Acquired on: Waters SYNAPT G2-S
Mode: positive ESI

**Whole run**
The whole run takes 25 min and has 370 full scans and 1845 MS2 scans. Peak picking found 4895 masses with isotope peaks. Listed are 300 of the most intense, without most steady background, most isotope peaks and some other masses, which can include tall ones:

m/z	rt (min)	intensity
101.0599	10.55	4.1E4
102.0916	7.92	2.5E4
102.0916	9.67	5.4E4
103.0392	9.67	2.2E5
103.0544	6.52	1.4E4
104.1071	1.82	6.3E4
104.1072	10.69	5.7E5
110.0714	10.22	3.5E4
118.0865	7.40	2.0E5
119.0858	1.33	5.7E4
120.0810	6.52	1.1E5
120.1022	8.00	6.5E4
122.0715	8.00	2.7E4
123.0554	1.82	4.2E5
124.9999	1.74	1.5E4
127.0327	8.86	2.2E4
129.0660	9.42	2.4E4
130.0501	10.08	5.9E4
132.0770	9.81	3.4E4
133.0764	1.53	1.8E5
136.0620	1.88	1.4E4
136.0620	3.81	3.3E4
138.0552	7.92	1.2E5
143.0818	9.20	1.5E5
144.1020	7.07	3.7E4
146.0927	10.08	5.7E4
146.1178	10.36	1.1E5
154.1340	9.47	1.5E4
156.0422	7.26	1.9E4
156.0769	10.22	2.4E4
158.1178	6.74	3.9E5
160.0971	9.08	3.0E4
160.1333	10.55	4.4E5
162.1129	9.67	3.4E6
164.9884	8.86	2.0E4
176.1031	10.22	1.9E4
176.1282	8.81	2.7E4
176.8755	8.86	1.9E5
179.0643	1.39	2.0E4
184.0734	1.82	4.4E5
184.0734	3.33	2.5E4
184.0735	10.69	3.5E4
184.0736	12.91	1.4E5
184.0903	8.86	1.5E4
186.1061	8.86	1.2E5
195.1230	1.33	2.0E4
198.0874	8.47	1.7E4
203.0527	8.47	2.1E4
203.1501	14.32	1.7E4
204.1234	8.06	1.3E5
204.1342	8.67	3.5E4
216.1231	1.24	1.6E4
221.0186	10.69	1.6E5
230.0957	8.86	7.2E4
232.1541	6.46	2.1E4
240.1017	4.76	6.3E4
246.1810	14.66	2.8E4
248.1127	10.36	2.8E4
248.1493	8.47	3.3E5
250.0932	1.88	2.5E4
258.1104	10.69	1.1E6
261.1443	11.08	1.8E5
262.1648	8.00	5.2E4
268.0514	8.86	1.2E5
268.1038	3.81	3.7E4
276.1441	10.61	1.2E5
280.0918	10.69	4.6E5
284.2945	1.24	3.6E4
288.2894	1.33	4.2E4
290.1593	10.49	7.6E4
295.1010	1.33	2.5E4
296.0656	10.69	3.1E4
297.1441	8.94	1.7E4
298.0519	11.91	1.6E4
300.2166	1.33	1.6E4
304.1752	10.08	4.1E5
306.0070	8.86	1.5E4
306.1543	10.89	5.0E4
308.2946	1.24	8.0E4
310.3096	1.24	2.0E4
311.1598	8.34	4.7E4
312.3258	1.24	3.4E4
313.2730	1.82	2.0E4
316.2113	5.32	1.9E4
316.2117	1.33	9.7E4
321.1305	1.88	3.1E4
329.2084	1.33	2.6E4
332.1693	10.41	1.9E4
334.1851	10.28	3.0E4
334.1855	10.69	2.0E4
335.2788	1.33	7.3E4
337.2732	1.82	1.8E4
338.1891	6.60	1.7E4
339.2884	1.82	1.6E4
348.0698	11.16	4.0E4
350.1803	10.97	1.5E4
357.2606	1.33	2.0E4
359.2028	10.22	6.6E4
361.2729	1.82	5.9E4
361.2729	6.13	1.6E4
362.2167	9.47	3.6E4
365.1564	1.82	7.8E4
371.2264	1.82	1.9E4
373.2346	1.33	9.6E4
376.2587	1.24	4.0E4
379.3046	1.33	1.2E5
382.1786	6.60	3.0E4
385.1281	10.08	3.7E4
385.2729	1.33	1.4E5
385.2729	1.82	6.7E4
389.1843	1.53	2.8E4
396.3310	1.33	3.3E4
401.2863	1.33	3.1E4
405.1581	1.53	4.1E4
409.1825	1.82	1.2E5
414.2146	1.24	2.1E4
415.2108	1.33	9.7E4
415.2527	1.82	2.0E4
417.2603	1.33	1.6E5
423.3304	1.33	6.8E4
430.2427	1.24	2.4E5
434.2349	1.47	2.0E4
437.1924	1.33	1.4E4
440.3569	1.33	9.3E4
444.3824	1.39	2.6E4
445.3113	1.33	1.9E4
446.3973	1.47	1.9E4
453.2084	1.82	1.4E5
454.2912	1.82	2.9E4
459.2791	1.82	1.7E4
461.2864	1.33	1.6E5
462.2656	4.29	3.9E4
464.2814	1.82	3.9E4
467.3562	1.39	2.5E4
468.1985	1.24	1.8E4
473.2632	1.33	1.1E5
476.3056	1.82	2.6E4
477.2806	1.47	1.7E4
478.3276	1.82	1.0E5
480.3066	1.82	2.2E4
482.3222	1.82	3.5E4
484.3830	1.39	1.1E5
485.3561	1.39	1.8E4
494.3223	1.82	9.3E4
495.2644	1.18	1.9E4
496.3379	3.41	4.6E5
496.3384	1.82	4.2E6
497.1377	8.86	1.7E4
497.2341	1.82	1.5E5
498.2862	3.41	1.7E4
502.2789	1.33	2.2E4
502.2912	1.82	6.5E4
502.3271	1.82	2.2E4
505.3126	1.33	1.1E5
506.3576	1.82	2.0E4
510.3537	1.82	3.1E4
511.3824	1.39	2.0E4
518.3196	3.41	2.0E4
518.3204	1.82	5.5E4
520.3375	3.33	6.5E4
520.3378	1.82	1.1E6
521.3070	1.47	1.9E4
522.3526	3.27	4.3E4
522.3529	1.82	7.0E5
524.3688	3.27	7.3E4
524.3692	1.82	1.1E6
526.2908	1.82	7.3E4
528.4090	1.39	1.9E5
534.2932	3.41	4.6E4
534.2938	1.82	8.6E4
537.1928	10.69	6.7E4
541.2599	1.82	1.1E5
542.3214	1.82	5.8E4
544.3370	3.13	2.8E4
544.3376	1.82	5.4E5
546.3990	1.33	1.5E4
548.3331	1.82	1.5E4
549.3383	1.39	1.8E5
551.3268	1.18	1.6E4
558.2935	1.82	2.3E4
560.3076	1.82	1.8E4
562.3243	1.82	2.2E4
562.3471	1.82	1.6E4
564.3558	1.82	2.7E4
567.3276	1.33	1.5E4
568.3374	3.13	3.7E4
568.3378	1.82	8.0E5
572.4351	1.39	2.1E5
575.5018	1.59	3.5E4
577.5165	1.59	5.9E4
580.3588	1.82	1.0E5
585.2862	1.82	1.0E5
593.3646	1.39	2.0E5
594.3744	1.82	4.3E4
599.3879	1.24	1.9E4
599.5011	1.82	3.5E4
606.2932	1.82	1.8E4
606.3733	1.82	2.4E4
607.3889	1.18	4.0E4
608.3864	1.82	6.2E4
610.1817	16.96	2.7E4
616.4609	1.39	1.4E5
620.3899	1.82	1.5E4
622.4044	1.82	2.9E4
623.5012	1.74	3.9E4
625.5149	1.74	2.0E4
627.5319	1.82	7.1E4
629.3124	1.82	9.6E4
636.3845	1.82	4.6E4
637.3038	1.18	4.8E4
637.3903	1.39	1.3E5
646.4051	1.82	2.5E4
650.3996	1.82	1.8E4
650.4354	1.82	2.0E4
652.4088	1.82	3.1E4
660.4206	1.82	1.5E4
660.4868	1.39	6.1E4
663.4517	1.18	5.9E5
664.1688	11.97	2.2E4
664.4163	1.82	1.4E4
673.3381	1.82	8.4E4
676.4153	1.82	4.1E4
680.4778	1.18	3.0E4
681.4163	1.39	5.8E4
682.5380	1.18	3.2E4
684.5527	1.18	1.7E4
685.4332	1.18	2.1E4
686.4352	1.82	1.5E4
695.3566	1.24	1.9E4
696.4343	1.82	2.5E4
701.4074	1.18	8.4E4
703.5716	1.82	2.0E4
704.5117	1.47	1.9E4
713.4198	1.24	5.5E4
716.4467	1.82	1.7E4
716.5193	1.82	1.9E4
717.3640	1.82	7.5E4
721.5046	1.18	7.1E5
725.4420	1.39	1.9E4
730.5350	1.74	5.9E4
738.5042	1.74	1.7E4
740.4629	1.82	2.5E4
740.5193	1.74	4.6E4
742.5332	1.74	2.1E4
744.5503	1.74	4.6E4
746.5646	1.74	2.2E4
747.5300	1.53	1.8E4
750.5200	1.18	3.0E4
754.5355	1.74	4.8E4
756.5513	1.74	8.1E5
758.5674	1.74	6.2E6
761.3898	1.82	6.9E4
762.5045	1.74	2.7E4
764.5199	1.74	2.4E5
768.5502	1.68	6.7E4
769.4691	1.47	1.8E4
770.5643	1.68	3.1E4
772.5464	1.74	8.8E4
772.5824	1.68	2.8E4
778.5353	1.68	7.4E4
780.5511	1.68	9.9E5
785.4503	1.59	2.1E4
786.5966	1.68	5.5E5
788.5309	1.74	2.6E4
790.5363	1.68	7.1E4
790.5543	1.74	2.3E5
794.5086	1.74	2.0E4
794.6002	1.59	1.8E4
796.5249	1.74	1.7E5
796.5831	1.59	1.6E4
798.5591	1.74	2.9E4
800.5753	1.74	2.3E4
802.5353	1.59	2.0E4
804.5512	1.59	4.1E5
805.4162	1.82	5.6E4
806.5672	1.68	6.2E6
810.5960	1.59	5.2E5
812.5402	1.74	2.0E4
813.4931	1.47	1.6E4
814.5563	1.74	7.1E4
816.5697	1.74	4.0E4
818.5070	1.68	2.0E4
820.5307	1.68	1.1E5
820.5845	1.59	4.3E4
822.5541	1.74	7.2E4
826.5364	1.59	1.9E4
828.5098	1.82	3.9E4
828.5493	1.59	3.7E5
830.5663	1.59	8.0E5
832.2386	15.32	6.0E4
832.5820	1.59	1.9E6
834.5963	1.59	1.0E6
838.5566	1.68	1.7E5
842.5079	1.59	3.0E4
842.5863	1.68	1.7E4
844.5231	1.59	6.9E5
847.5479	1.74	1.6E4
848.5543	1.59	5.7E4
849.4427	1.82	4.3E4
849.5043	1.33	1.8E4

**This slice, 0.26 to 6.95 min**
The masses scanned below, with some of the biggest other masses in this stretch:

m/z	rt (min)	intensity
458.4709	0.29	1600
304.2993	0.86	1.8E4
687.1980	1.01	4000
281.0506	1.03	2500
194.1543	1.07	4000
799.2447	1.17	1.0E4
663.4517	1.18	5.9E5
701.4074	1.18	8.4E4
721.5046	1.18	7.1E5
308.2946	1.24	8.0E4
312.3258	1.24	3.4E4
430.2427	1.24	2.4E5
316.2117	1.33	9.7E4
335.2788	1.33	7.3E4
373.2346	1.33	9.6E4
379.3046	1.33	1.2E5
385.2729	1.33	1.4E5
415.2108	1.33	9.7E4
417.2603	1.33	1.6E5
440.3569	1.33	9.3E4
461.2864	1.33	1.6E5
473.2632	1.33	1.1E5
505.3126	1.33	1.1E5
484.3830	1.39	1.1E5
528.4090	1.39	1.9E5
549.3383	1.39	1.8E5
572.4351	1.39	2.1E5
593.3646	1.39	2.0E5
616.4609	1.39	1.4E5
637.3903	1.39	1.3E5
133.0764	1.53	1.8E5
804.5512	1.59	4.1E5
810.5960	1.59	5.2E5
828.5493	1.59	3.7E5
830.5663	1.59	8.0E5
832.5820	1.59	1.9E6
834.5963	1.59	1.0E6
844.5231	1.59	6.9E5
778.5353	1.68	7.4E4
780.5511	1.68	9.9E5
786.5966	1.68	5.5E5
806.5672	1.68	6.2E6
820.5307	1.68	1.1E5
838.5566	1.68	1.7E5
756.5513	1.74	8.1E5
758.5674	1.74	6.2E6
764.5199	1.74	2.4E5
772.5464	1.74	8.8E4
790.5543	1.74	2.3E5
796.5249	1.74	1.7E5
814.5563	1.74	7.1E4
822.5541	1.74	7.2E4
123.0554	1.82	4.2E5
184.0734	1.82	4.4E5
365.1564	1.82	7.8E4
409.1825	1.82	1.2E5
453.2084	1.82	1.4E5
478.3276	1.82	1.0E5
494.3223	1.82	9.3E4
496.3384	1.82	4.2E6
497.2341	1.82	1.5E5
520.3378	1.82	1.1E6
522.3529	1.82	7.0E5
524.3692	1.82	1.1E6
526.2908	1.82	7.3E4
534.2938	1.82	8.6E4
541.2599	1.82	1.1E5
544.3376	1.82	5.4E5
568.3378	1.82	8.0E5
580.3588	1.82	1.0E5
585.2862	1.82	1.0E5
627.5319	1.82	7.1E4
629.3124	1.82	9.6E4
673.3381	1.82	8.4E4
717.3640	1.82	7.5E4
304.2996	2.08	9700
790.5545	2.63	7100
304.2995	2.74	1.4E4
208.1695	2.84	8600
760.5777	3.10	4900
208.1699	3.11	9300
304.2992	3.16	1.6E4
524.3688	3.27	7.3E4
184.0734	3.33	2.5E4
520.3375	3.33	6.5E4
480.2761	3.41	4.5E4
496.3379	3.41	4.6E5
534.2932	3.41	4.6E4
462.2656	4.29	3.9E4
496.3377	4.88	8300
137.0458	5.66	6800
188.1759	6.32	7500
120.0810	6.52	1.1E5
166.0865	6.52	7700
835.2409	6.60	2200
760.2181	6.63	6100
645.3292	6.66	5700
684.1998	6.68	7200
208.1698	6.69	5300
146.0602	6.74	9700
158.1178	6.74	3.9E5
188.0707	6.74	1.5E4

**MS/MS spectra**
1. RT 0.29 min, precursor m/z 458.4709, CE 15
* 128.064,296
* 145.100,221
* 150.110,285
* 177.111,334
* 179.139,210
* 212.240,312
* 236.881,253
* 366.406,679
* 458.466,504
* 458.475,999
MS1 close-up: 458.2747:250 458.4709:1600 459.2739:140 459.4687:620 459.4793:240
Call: Best ion formula, uncertain: C32H60N+.

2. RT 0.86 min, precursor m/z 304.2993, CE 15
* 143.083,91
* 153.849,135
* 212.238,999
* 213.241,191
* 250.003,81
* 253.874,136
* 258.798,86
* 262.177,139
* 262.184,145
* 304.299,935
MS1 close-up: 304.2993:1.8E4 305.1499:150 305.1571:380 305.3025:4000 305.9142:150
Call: [M]+ of C21H38N; a weak lead is Benzododecinium, CCCCCCCCCCCC[N+](C)(C)Cc1ccccc1 or something close to it. Estimated probability 0.57. Class: Benzene and substituted derivatives.
Peaks:
- 212.238 = C14H30N+ (loss of C7H8)
- 304.299 = C21H38N+ precursor

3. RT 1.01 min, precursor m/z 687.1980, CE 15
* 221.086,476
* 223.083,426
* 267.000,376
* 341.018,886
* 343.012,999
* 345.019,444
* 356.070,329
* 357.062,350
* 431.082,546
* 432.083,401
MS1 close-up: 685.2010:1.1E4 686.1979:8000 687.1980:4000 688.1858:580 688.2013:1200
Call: Likely siloxane background ion. This scan alone may not settle the call. Estimated probability 0.93.

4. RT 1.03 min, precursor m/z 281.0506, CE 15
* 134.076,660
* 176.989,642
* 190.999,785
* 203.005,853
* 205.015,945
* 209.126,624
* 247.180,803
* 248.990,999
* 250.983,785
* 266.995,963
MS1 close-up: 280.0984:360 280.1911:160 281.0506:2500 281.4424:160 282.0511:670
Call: Losses from the precursor: C6H6 to 203.005. No formula scored well. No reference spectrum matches.

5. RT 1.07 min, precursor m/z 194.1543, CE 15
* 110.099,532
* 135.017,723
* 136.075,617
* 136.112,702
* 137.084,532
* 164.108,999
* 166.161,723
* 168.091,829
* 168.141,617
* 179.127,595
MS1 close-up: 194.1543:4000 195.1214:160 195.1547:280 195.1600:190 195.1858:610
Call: Best ion formula, uncertain: C12H20NO+. This scan alone may not settle the call. Some main peaks are unassigned, so the spectrum may be mixed.

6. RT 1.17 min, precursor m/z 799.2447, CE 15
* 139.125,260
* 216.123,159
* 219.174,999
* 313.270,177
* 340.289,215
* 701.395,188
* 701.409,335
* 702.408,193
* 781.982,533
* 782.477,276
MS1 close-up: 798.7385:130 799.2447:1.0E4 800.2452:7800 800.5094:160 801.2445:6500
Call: No formula scored well. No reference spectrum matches.

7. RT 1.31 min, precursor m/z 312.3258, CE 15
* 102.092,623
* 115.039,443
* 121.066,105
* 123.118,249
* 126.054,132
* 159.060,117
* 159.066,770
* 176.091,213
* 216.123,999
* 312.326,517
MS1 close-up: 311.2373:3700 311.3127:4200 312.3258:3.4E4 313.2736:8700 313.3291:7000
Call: Composition C20H42NO+; not identified further. This scan alone may not settle the call. Some main peaks are unassigned, so the spectrum may be mixed.

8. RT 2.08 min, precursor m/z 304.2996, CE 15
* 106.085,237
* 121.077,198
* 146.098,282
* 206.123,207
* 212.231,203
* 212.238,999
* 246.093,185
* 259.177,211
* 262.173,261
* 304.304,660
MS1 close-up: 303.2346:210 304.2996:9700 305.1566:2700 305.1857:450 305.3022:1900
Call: [M]+ of C21H38N; a weak lead is Benzododecinium, CCCCCCCCCCCC[N+](C)(C)Cc1ccccc1 or something close to it. Some main peaks are unassigned, so the spectrum may be mixed.

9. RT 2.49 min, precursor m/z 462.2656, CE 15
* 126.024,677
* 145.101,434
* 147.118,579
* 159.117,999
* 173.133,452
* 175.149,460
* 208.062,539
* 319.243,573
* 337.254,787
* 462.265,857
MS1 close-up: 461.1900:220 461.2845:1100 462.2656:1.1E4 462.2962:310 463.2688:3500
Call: Best ion formula, uncertain: C26H40NO4S+. Estimated probability 0.83.
Peaks:
- 145.101 = C11H13+
- 147.118 = C11H15+
- 159.117 = C12H15+
- 173.133 = C13H17+
- 175.149 = C13H19+
- 208.062 = C10H10NO4+
- 319.243 = C24H31+
- 337.254 = C24H33O+
- 462.265 = C26H40NO4S+ precursor

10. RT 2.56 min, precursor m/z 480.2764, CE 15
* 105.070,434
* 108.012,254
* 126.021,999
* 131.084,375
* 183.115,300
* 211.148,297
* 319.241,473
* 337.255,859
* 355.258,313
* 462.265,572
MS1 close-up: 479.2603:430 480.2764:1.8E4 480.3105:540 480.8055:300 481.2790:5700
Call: [M+H-2H2O]+ of C26H45NO7S; a weak lead is taurohyocholic acid, CC(CCC(=O)NCCS(=O)(=O)O)C1CCC2C3C(O)C(O)C4CC(O)CCC4(C)C3CCC12C or something close to it. Estimated probability 0.54. Class: Steroids and steroid derivatives.
Candidates for C26H45NO7S [M+H-2H2O]+, with the chance of each:
- taurohyocholic acid, CC(CCC(=O)NCCS(=O)(=O)O)C1CCC2C3C(O)C(O)C4CC(O)CCC4(C)C3CCC12C 18%
- Taurocholic acid, CC(CCC(=O)NCCS(=O)(=O)O)C1CCC2C3C(O)CC4CC(O)CCC4(C)C3CC(O)C12C 5%
- none of these 77%
Peaks:
- 105.070 = C8H9+
- 108.012 = C2H6NO2S+
- 126.021 = C2H8NO3S+
- 211.148 = C16H19+
- 319.241 = C24H31+
- 462.265 = C26H40NO4S+ (loss of H2O)

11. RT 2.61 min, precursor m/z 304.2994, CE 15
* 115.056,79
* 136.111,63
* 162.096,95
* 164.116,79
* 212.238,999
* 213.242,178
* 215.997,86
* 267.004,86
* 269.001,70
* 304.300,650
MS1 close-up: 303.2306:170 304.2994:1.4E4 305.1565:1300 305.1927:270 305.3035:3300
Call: [M]+ of C21H38N; a weak lead is Benzododecinium, CCCCCCCCCCCC[N+](C)(C)Cc1ccccc1 or something close to it. Estimated probability 0.57. Class: Benzene and substituted derivatives.
Peaks:
- 212.238 = C14H30N+ (loss of C7H8)
- 304.300 = C21H38N+ precursor

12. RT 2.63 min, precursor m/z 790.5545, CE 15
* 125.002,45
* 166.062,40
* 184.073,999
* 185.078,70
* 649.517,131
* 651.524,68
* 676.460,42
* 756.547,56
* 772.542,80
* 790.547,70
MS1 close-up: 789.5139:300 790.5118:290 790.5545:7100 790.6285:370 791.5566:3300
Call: A weak lead: PC 34:2;O2, C42H80NO10P, [M+H]+. Estimated probability 0.58.
Peaks:
- 166.062 = C5H13NO3P+
- 184.073 = C5H15NO4P+
- 649.517 = C36H74O7P+
- 651.524 = C39H71O7+
- 676.460 = C35H67NO9P+

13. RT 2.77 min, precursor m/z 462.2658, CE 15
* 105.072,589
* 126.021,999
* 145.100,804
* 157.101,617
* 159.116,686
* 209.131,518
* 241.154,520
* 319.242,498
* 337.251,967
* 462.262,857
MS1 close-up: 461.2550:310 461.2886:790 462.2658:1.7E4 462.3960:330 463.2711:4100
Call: Fragments with one fitting formula: 157.101 C12H13+. No formula scored well. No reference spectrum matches.

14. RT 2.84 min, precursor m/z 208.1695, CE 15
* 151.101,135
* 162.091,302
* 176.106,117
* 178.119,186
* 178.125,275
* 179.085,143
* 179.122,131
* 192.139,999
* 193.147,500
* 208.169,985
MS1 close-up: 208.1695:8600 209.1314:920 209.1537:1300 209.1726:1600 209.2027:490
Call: Likely formula C13H21NO ([M+H]+, ion C13H22NO+). This scan alone may not settle the call. Estimated probability 0.71.
Peaks:
- 192.139 = C12H18NO+ (loss of CH4)
- 193.147 = C12H19NO+•
- 208.169 = C13H22NO+ precursor

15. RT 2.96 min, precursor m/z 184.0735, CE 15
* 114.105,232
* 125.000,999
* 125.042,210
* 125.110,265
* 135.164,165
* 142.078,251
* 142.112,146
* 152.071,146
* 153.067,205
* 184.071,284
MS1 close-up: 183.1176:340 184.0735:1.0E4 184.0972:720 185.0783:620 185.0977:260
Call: Best ion formula, uncertain: C5H15NO4P+. This scan alone may not settle the call.

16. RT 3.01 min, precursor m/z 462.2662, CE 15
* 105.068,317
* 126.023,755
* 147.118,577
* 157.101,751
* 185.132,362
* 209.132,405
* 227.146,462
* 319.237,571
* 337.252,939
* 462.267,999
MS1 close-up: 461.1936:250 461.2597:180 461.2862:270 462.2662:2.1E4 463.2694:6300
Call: Likely formula C26H43NO6S ([M+H-2H2O]+, ion C26H40NO4S+). Estimated probability 0.74.
Peaks:
- 126.023 = C2H8NO3S+
- 147.118 = C11H15+
- 157.101 = C12H13+
- 185.132 = C14H17+
- 209.132 = C16H17+
- 227.146 = C13H23OS+
- 337.252 = C24H33O+
- 462.267 = C26H40NO4S+ precursor

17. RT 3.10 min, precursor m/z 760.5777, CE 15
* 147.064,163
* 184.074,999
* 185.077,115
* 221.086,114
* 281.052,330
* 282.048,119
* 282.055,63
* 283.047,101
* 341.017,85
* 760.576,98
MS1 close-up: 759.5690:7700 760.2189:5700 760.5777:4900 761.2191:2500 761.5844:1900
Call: Probably PC 34:1, C42H82NO8P, as [M+H]+. Estimated probability 0.75. The spectrum may be mixed.
Peaks:
- 147.064 = C6H11O4+
- 184.074 = C5H15NO4P+

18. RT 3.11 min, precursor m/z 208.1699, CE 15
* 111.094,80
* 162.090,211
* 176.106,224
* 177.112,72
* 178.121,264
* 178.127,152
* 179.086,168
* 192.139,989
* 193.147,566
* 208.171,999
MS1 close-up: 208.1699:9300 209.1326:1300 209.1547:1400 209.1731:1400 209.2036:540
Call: Likely formula C13H21NO ([M+H]+, ion C13H22NO+). This scan alone may not settle the call. Estimated probability 0.71.
Peaks:
- 192.139 = C12H18NO+ (loss of CH4)
- 193.147 = C12H19NO+•
- 208.171 = C13H22NO+ precursor

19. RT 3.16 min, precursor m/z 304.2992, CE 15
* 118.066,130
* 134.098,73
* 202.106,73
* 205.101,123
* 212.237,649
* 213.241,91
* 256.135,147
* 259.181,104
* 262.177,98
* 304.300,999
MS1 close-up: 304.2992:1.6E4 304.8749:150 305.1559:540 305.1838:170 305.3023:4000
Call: [M]+ of C21H38N; a weak lead is Benzododecinium, CCCCCCCCCCCC[N+](C)(C)Cc1ccccc1 or something close to it.

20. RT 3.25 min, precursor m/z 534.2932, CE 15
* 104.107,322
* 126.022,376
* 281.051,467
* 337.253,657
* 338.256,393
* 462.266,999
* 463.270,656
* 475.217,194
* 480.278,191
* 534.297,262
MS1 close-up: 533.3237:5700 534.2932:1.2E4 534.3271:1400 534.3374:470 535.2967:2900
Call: Composition C24H50KNO7P+; not identified further. Another ion of the same compound would help confirm this.

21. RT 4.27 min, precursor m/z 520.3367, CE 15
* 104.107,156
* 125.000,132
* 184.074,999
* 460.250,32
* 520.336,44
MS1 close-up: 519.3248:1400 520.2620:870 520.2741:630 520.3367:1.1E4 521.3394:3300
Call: Fragments are those of a lysophosphatidylcholine. Mass fits LPC 18:2, C26H50NO7P, as [M+H]+. The chain is known only by its carbons and double bonds.
Peaks:
- 104.107 = C5H14NO+
- 125.000 = C2H6O4P+
- 184.074 = C5H15NO4P+
- 520.336 = C26H51NO7P+ precursor

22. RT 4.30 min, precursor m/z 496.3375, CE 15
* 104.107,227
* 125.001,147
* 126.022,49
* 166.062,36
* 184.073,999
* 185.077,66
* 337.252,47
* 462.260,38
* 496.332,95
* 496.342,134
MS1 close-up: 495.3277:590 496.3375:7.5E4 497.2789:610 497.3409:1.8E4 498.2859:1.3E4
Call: This mass peaks at the same time as that of scan 20, and together they fit one molecule, C24H50NO7P, as [M+K]+ there and [M+H]+ here. Level 3: LPC 16:0 | C24H50NO7P | [M+H]+.
Peaks:
- 104.107 = C5H14NO+
- 125.001 = C2H6O4P+
- 184.073 = C5H15NO4P+
- 337.252 = C17H38O4P+
- 496.342 = C24H51NO7P+ precursor

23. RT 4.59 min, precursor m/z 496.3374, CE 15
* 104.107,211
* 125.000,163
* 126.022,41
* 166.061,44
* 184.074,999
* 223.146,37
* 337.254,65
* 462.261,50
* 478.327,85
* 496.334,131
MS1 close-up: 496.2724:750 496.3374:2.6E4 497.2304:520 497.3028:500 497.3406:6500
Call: This mass peaks at the same time as that of scan 20, and together they fit one molecule, C24H50NO7P, as [M+K]+ there and [M+H]+ here. Lipid: LPC 16:0 (C24H50NO7P, [M+H]+). The spectrum gives chain length, not branching or attachment site.
Peaks:
- 104.107 = C5H14NO+
- 125.000 = C2H6O4P+
- 184.074 = C5H15NO4P+
- 478.327 = C24H49NO6P+ (loss of H2O)

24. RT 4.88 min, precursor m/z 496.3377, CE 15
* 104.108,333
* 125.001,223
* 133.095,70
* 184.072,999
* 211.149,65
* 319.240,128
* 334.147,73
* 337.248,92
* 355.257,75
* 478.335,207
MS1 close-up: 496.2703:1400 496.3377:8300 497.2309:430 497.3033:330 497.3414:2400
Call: Lipid: LPC 16:0 (C24H50NO7P, [M+H]+).
Peaks:
- 104.108 = C5H14NO+
- 125.001 = C2H6O4P+
- 184.072 = C5H15NO4P+
- 211.149 = C16H19+
- 319.240 = C17H36O3P+

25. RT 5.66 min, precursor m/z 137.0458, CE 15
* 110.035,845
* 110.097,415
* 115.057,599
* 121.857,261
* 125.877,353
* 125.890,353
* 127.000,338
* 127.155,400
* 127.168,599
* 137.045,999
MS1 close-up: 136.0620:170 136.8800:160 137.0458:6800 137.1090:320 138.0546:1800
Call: Likely formula C5H4N4O ([M+H]+, ion C5H5N4O+). Some main peaks are unassigned, so the spectrum may be mixed.

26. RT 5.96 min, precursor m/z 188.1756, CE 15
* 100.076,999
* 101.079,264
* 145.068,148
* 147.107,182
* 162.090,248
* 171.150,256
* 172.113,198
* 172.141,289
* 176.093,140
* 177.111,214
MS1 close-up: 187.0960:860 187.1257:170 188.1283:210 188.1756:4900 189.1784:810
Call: Losses from the precursor: NH3 to 171.150. Tentative formulas, best first: C9H22N3O+ 0.51. If right, neutral C9H21N3O, [M+H]+. Under C9H22N3O+: fragments: 171.150 C9H19N2O+, 100.076 C5H10NO+. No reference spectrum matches.

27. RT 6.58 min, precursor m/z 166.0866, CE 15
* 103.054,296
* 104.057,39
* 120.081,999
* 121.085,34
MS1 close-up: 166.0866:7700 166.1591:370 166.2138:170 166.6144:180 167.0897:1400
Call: Likely formula C9H11NO2 ([M+H]+, ion C9H12NO2+). This scan alone may not settle the call. Estimated probability 0.76.
Candidates for C9H11NO2 [M+H]+, with the chance of each:
- Phenylalanine, NC(Cc1ccccc1)C(=O)O 27%
- none of these 73%
Peaks:
- 103.054 = C8H7+ (loss of CH5NO2)
- 120.081 = C8H10N+ (loss of CH2O2)

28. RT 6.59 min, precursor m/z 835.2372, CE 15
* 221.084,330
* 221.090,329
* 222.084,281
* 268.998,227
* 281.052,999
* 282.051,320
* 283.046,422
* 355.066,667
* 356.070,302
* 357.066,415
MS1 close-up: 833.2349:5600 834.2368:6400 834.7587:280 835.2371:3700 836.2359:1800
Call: Likely siloxane background ion. This scan alone may not settle the call. Estimated probability 0.93.

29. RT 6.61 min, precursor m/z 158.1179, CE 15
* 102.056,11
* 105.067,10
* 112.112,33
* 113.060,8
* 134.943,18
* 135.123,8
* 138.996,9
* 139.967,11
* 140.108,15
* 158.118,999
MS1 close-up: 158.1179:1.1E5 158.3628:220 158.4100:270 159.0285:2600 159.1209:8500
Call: Best ion formula, uncertain: C8H16NO2+.

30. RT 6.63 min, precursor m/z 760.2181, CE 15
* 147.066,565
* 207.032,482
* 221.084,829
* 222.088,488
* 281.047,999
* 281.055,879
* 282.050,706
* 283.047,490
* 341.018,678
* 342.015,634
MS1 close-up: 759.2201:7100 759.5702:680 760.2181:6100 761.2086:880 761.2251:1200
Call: Likely siloxane background ion. Estimated probability 0.95.

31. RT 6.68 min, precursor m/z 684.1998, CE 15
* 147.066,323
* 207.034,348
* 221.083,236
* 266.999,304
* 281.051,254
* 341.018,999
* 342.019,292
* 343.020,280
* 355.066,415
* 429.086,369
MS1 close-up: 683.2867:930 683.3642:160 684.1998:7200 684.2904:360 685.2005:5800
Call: Likely siloxane background ion. Estimated probability 0.95.

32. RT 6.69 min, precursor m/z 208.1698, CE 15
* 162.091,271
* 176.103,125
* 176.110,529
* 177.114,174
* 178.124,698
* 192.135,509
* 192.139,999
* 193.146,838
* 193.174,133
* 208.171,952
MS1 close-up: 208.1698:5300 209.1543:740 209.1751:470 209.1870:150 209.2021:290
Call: Best ion formula, uncertain: C13H22NO+. This scan alone may not settle the call. Estimated probability 0.74.
Peaks:
- 178.124 = C11H16NO+ (loss of C2H6)
- 192.139 = C12H18NO+ (loss of CH4)
- 193.146 = C12H19NO+•
- 208.171 = C13H22NO+ precursor

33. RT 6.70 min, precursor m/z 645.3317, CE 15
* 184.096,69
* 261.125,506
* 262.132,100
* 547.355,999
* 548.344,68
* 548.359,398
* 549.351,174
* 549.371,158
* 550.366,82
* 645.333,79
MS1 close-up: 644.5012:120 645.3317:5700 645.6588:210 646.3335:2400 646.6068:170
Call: [M+H]+ of C31H53N2O8PS; a weak lead is CCCCCC=CCC=CCC=CCC=CCCCC(=O)SCCNC(=O)CCNC(=O)C(O)C(C)(C)COP(=O)(O)O or something close to it. Estimated probability 0.66. Class: Carboxylic acids and derivatives. This scan alone may not settle the call.
Peaks:
- 184.096 = C9H14NO3+
- 547.355 = C31H51N2O4S+ (loss of H3PO4)
- 548.344 = C31H50NO5S+ (loss of H4NO3P)
- 549.371 = C31H53N2O4S+ (loss of HO4P)
- 645.333 = C31H54N2O8PS+ precursor

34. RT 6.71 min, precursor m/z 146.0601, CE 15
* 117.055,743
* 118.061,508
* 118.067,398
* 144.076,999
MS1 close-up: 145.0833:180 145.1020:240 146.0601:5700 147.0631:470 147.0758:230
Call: Composition C9H8NO+; not identified further. This scan alone may not settle the call. Some main peaks are unassigned, so the spectrum may be mixed.

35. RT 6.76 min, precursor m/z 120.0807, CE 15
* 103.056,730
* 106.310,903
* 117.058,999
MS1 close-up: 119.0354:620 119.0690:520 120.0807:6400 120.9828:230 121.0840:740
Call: Composition C8H10N+; not identified further. This scan alone may not settle the call.

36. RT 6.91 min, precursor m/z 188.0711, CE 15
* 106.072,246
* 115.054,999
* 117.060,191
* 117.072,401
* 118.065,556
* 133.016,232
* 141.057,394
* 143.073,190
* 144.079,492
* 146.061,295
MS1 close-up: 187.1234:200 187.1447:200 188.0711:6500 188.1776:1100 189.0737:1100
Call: Composition C11H10NO2+; not identified further. Estimated probability 0.95.
Peaks:
- 115.054 = C9H7+ (loss of C2H3NO2)
- 118.065 = C8H8N+ (loss of C3H2O2)
- 141.057 = C10H7N+•
- 143.073 = C10H9N+•
- 146.061 = C9H8NO+ (loss of C2H2O)

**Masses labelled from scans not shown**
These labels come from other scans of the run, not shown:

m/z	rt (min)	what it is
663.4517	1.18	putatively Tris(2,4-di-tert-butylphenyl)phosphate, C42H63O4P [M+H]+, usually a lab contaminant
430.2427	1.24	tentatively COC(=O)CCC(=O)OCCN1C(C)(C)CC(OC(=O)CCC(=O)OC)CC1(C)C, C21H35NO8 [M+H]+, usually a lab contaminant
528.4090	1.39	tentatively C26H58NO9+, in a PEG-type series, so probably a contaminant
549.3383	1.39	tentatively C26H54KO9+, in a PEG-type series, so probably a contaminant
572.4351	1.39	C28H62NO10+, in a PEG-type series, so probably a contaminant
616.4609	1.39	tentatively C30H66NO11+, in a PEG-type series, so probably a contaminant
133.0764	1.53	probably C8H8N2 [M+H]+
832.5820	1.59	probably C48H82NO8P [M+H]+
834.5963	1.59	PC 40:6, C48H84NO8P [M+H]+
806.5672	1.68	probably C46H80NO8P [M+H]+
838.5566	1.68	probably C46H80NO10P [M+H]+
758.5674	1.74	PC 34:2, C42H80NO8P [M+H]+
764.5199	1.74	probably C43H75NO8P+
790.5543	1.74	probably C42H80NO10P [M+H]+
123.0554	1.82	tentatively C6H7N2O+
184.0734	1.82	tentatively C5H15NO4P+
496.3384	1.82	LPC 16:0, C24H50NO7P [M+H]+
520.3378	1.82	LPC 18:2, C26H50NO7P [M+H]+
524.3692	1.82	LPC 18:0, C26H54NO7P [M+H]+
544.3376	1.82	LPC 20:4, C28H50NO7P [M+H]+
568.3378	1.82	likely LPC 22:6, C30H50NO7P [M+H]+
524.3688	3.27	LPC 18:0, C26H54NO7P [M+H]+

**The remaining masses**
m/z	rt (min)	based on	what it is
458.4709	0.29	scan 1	tentatively C32H60N+
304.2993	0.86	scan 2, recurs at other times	tentatively Benzododecinium or an isomer, C21H38N [M]+, usually a lab contaminant (perhaps background, or a peak's tail)
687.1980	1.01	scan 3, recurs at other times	probably a siloxane background ion (perhaps background, or a peak's tail)
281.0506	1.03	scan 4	unknown
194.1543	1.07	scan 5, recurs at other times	tentatively C12H20NO+ (the spectrum may be mixed) (perhaps background, or a peak's tail)
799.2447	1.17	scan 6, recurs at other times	unknown (perhaps background, or a peak's tail)
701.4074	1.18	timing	probably [M+K]+ of the molecule that gives 663.4517 (putatively Tris(2,4-di-tert-butylphenyl)phosphate), usually a lab contaminant
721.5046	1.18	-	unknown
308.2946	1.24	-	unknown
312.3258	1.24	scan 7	probably C20H42NO+ (the spectrum may be mixed)
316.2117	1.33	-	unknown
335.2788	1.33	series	likely a PEG-type polymer or detergent, one of a series with steps of C2H4O
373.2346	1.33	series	likely a PEG-type polymer or detergent, one of a series with steps of C2H4O
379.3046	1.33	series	likely a PEG-type polymer or detergent, one of a series with steps of C2H4O
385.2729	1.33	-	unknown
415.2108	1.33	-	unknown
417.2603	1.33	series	likely a PEG-type polymer or detergent, one of a series with steps of C2H4O
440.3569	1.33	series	likely a PEG-type polymer or detergent, one of a series with steps of C2H4O
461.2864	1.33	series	likely a PEG-type polymer or detergent, one of a series with steps of C2H4O
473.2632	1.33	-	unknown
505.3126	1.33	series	likely a PEG-type polymer or detergent, one of a series with steps of C2H4O
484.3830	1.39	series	likely a PEG-type polymer or detergent, one of a series with steps of C2H4O
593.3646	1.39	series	likely a PEG-type polymer or detergent, one of a series with steps of C2H4O
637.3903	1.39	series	likely a PEG-type polymer or detergent, one of a series with steps of C2H4O
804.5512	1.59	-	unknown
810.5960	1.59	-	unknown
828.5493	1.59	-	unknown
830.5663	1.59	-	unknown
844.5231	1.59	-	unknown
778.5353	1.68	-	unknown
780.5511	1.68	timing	probably [M+Na]+ of the molecule that gives 758.5674 (PC 34:2)
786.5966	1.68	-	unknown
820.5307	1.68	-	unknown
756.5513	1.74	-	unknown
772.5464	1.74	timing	probably [M+H-H2O]+ of the molecule that gives 790.5543 (C42H80NO10P)
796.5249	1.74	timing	probably [M+K]+ of the molecule that gives 758.5674 (PC 34:2)
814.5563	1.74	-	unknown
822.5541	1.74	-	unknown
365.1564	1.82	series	likely a PEG-type polymer or detergent, one of a series with steps of C2H4O
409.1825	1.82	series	likely a PEG-type polymer or detergent, one of a series with steps of C2H4O
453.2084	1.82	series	likely a PEG-type polymer or detergent, one of a series with steps of C2H4O
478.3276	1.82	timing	probably [M+H-H2O]+ of the molecule that gives 496.3384 (LPC 16:0)
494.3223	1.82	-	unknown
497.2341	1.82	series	likely a PEG-type polymer or detergent, one of a series with steps of C2H4O
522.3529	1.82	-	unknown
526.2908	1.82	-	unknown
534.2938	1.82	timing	probably [M+K]+ of the molecule that gives 496.3384 (LPC 16:0)
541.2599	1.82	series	likely a PEG-type polymer or detergent, one of a series with steps of C2H4O
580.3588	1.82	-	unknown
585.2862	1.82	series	likely a PEG-type polymer or detergent, one of a series with steps of C2H4O
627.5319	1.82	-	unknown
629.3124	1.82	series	likely a PEG-type polymer or detergent, one of a series with steps of C2H4O
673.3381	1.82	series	likely a PEG-type polymer or detergent, one of a series with steps of C2H4O
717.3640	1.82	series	likely a PEG-type polymer or detergent, one of a series with steps of C2H4O
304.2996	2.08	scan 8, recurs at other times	tentatively Benzododecinium or an isomer, C21H38N [M]+ (the spectrum may be mixed), usually a lab contaminant (perhaps background, or a peak's tail)
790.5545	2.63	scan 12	tentatively PC 34:2;O2, C42H80NO10P [M+H]+
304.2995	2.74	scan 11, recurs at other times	tentatively Benzododecinium or an isomer, C21H38N [M]+, usually a lab contaminant (perhaps background, or a peak's tail)
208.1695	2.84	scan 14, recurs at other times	probably C13H21NO [M+H]+ (perhaps background, or a peak's tail)
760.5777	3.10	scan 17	likely PC 34:1, C42H82NO8P [M+H]+ (the spectrum may be mixed)
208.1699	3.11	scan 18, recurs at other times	probably C13H21NO [M+H]+ (perhaps background, or a peak's tail)
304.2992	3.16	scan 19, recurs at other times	tentatively Benzododecinium or an isomer, C21H38N [M]+, usually a lab contaminant (perhaps background, or a peak's tail)
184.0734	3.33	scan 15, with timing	C5H15NO4P+, probably an in-source fragment of the molecule that gives 496.3379 (LPC 16:0)
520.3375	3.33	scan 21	LPC 18:2, C26H50NO7P [M+H]+
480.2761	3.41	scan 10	tentatively taurohyocholic acid or an isomer, C26H45NO7S [M+H-2H2O]+
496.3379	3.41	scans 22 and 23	LPC 16:0, C24H50NO7P [M+H]+
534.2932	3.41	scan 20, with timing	probably [M+K]+ of the molecule that gives 496.3379 (LPC 16:0)
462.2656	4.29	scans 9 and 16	probably C26H43NO6S [M+H-2H2O]+
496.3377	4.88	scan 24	LPC 16:0, C24H50NO7P [M+H]+
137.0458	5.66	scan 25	probably C5H4N4O [M+H]+ (the spectrum may be mixed)
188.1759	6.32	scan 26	unknown
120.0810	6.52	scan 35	probably C8H10N+
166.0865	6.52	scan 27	probably C9H11NO2 [M+H]+
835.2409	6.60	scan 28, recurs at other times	probably a siloxane background ion (perhaps background, or a peak's tail)
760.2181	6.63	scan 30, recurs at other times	probably a siloxane background ion (perhaps background, or a peak's tail)
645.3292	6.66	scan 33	tentatively CCCCCC=CCC=CCC=CCC=CCCCC(=O)SCCNC(=O)CCNC(=O)C(O)C(C)(C)COP(=O)(O)O or an isomer, C31H53N2O8PS [M+H]+
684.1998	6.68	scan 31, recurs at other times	probably a siloxane background ion (perhaps background, or a peak's tail)
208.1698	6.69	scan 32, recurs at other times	tentatively C13H22NO+ (perhaps background, or a peak's tail)
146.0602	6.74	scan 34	probably C9H8NO+ (the spectrum may be mixed)
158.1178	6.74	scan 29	tentatively C8H16NO2+
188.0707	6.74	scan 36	C11H10NO2+

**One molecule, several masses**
- At 1.18 min, 2 masses probably come from one molecule, putatively Tris(2,4-di-tert-butylphenyl)phosphate (C42H63O4P), usually a lab contaminant: 663.4517 [M+H]+ and 701.4074 [M+K]+.
- At 1.74 min, 3 masses probably come from one molecule, PC 34:2 (C42H80NO8P): 758.5674 [M+H]+, 780.5511 [M+Na]+ and 796.5249 [M+K]+.
- At 1.74 min, 2 masses probably come from one molecule, C42H80NO10P: 790.5543 [M+H]+ and 772.5464 [M+H-H2O]+.
- At 1.82 min, 3 masses probably come from one molecule, LPC 16:0 (C24H50NO7P): 496.3384 [M+H]+, 534.2938 [M+K]+ and 478.3276 [M+H-H2O]+.
- At 3.41 min, 3 masses probably come from one molecule, LPC 16:0 (C24H50NO7P): 496.3379 [M+H]+, 534.2932 [M+K]+ and 184.0734 fragment.